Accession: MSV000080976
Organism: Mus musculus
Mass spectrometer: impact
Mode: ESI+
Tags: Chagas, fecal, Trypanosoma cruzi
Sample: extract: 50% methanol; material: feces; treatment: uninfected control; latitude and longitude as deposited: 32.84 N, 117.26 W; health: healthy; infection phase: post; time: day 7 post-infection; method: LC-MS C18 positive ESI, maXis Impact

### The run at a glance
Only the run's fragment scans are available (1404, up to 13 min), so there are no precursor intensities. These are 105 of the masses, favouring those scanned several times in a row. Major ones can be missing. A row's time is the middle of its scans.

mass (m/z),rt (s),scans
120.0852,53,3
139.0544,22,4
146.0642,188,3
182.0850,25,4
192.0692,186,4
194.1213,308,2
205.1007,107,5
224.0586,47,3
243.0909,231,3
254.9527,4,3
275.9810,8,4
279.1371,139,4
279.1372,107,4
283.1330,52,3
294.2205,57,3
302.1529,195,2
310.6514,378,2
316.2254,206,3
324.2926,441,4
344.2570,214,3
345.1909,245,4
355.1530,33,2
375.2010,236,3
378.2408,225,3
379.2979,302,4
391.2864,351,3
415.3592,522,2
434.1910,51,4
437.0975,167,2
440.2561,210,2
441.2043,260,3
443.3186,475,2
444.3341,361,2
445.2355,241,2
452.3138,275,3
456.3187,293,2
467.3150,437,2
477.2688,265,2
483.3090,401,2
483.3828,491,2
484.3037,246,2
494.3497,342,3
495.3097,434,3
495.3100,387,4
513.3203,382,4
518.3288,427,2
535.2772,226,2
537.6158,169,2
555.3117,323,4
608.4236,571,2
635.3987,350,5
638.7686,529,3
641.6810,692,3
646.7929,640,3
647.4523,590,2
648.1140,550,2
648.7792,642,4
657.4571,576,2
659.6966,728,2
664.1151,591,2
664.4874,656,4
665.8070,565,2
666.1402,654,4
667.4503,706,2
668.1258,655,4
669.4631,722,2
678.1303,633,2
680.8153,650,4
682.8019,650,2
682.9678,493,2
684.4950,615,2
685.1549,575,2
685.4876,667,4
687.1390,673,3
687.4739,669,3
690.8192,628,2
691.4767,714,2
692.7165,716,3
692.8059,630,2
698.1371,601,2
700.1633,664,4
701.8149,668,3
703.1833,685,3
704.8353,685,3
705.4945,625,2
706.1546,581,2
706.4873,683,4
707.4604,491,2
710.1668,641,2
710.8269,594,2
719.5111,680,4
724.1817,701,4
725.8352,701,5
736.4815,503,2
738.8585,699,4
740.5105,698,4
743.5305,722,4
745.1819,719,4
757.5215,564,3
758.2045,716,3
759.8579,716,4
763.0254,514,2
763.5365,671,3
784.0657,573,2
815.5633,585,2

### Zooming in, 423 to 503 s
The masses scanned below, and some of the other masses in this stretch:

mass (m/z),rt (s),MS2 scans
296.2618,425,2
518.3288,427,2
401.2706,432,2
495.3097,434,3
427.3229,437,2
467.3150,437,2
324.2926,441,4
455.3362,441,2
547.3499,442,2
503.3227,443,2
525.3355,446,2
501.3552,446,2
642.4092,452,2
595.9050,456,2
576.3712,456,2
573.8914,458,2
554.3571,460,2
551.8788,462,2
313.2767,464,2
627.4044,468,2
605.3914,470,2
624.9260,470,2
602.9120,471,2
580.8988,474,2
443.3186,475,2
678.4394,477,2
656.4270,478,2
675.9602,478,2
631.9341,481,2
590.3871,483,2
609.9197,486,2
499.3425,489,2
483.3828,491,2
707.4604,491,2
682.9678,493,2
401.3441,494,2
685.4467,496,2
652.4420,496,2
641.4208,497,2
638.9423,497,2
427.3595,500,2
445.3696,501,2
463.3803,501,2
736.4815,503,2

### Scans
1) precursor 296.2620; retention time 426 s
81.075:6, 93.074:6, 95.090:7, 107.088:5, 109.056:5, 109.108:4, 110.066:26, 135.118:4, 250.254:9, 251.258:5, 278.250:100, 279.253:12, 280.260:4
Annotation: Tentative composition C18H34NO2+. Estimated probability 0.78.
Assigned peaks: m/z 250.254 C17H32N+ (loss of CH2O2) | m/z 278.250 C18H32NO+ (loss of H2O)

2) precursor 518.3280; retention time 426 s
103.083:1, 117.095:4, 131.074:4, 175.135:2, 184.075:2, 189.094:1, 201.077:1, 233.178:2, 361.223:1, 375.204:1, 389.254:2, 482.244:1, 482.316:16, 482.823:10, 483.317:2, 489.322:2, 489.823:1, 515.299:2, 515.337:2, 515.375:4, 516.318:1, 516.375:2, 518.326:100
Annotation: Tentative composition C26H49NO7P+. A better scan would help confirm this.

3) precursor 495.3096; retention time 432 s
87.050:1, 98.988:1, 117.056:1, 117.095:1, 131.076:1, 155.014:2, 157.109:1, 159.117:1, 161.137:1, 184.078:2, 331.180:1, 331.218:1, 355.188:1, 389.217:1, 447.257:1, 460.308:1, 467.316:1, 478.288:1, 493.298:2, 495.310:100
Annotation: Tentative composition C26H43N2O7+. A better scan would help confirm this.

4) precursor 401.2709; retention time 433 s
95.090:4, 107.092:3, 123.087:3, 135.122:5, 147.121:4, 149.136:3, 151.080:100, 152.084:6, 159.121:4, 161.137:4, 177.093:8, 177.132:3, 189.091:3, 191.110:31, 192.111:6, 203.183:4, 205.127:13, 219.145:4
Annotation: Tentative composition C25H37O4+. A better scan would help confirm this. Much of the strong signal is not assigned to this ion.

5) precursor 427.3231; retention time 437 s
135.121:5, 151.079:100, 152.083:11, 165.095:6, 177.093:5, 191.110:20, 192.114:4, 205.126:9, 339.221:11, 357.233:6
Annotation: Ion C28H43O3+, likely [M+H]+ of C28H42O3; structure open. Much of the strong signal is not assigned to this ion.

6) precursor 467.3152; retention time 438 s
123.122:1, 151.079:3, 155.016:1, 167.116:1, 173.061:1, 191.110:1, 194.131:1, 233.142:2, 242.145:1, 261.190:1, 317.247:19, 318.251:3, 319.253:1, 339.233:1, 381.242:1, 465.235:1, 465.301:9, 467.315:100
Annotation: Tentative composition C28H44NaO4+. A better scan would help confirm this. Estimated probability 0.82.
Assigned peaks: m/z 317.247 C19H34NaO2+ | m/z 467.315 C28H44NaO4+ precursor

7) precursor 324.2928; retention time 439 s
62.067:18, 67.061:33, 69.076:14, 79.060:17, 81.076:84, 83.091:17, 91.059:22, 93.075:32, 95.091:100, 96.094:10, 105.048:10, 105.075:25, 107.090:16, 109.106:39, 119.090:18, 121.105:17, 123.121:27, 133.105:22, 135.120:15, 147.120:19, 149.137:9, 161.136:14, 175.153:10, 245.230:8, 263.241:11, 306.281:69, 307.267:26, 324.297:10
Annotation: Composition C20H38NO2+; not identified further. A better scan would help confirm this. Much of the strong signal is not assigned to this ion.

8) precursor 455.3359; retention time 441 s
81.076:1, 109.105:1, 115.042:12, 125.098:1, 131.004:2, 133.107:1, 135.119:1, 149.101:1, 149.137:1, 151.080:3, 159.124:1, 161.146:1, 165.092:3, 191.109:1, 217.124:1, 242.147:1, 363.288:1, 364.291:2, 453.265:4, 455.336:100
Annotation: Tentative composition C24H48NaO6+.

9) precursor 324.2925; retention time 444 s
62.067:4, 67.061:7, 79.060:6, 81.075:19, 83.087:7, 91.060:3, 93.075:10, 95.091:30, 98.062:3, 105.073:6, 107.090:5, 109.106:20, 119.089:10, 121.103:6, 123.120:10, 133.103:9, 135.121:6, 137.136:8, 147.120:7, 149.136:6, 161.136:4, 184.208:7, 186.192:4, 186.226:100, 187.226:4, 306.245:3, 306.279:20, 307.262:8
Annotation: Composition C20H38NO2+; not identified further. Much of the strong signal is not assigned to this ion.

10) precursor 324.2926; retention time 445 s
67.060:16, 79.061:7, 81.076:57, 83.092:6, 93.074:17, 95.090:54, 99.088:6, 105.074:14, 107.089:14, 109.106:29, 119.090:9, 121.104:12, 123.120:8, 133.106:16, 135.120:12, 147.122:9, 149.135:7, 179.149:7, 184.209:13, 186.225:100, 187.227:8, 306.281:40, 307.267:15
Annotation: Composition C20H38NO2+; not identified further. Much of the strong signal is not assigned to this ion.

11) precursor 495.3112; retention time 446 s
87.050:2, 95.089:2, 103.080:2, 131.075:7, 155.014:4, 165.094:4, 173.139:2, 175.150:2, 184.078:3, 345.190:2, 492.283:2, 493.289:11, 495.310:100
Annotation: Tentative composition C24H48O8P+. A better scan would help confirm this.

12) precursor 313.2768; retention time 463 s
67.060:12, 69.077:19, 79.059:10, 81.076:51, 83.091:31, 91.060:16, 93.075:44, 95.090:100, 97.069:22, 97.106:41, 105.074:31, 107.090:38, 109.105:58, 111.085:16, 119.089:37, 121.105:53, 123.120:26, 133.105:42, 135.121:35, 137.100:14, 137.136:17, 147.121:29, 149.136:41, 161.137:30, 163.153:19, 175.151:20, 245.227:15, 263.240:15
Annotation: Tentative composition C19H37O3+. A better scan would help confirm this. Much of the strong signal is not assigned to this ion.

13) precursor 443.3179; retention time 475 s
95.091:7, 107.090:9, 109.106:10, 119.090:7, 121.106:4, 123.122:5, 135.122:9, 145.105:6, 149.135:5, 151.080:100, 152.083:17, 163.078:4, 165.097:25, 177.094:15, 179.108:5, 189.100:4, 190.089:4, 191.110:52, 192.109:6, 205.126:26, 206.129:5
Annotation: Tentative composition C28H43O4+. A better scan would help confirm this. Much of the strong signal is not assigned to this ion.

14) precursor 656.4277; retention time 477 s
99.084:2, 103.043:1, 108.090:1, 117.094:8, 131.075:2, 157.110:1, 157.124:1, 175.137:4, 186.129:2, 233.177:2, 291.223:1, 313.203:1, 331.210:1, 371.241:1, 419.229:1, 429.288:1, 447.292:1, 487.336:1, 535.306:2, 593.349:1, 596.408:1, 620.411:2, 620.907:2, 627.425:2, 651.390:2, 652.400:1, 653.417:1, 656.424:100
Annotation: Losses from the precursor: C2H4O2 to 596.408.

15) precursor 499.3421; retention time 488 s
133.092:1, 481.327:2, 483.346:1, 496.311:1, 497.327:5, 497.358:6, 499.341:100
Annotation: Ion C29H48NaO5+, likely [M+Na]+ of C29H48O5; structure open.

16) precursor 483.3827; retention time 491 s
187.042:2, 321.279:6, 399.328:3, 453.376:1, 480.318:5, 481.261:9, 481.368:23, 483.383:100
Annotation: Tentative composition C30H52NaO3+. A better scan would help confirm this.

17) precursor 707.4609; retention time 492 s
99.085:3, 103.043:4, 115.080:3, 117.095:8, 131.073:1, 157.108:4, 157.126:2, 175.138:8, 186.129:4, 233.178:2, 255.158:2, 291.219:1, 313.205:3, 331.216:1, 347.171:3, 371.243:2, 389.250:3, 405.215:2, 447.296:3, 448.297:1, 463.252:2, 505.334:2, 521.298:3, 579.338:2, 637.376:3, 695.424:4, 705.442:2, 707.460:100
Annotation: Tentative composition C34H68NaO13+. A better scan would help confirm this.

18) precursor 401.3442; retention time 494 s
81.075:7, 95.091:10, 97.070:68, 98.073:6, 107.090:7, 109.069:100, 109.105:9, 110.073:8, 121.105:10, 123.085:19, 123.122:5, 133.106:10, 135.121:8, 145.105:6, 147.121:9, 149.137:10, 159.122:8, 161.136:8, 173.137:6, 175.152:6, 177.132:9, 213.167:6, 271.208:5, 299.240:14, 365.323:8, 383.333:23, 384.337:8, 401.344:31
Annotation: Ion C27H45O2+, likely [M+H]+ of C27H44O2; structure open. Much of the strong signal is not assigned to this ion.

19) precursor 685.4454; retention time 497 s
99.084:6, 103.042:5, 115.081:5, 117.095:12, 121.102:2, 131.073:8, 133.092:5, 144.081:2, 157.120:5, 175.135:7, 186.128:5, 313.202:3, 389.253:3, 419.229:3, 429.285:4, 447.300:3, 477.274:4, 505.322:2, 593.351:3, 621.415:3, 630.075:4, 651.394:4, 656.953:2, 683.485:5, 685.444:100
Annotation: Unassigned.

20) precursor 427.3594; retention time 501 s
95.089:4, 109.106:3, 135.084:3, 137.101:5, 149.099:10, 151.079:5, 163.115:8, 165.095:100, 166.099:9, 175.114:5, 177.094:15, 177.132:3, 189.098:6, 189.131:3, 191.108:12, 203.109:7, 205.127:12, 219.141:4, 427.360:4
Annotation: Composition C29H47O2+; not identified further. A better scan would help confirm this. Much of the strong signal is not assigned to this ion.

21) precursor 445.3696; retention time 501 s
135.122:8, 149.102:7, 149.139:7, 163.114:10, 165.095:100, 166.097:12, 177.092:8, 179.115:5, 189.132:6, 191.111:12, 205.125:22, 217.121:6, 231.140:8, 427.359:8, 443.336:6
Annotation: Composition C29H49O3+; not identified further. A better scan would help confirm this. Much of the strong signal is not assigned to this ion.

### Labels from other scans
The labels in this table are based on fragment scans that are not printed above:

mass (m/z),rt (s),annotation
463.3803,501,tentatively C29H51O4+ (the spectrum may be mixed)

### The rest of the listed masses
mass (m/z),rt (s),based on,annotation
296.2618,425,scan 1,tentatively C18H34NO2+
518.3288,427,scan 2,tentatively C26H49NO7P+
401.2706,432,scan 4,tentatively C25H37O4+ (the spectrum may be mixed)
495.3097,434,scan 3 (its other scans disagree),tentatively C26H43N2O7+
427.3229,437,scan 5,probably C28H42O3 [M+H]+ (the spectrum may be mixed)
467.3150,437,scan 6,tentatively C28H44NaO4+
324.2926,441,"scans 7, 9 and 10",probably C20H38NO2+ (the spectrum may be mixed)
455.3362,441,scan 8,tentatively C24H48NaO6+
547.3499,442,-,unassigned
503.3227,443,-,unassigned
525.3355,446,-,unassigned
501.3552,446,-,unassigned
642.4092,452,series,"probably a PEG-type polymer or detergent, one of a series with steps of C2H4O"
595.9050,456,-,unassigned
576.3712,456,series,"probably a PEG-type polymer or detergent, one of a series with steps of C2H4O"
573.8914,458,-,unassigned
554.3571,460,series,"probably a PEG-type polymer or detergent, one of a series with steps of C2H4O"
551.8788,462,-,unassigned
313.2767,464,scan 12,tentatively C19H37O3+ (the spectrum may be mixed)
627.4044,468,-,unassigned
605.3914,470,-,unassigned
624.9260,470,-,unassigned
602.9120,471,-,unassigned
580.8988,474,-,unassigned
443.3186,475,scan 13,tentatively C28H43O4+ (the spectrum may be mixed)
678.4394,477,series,"probably a PEG-type polymer or detergent, one of a series with steps of C2H4O"
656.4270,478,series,"probably a PEG-type polymer or detergent, one of a series with steps of C2H4O"
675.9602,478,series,"probably a PEG-type polymer or detergent, one of a series with steps of C2H4O"
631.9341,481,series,"probably a PEG-type polymer or detergent, one of a series with steps of C2H4O"
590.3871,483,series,"probably a PEG-type polymer or detergent, one of a series with steps of C2H4O"
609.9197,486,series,"probably a PEG-type polymer or detergent, one of a series with steps of C2H4O"
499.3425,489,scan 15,probably C29H48O5 [M+Na]+
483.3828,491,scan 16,tentatively C30H52NaO3+
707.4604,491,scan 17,"tentatively C34H68NaO13+, in a PEG-type series, so probably a contaminant"
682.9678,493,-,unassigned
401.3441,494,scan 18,probably C27H44O2 [M+H]+ (the spectrum may be mixed)
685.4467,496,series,"probably a PEG-type polymer or detergent, one of a series with steps of C2H4O"
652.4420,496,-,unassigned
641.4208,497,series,"probably a PEG-type polymer or detergent, one of a series with steps of C2H4O"
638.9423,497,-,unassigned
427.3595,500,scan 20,probably C29H47O2+ (the spectrum may be mixed)
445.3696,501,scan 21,probably C29H49O3+ (the spectrum may be mixed)
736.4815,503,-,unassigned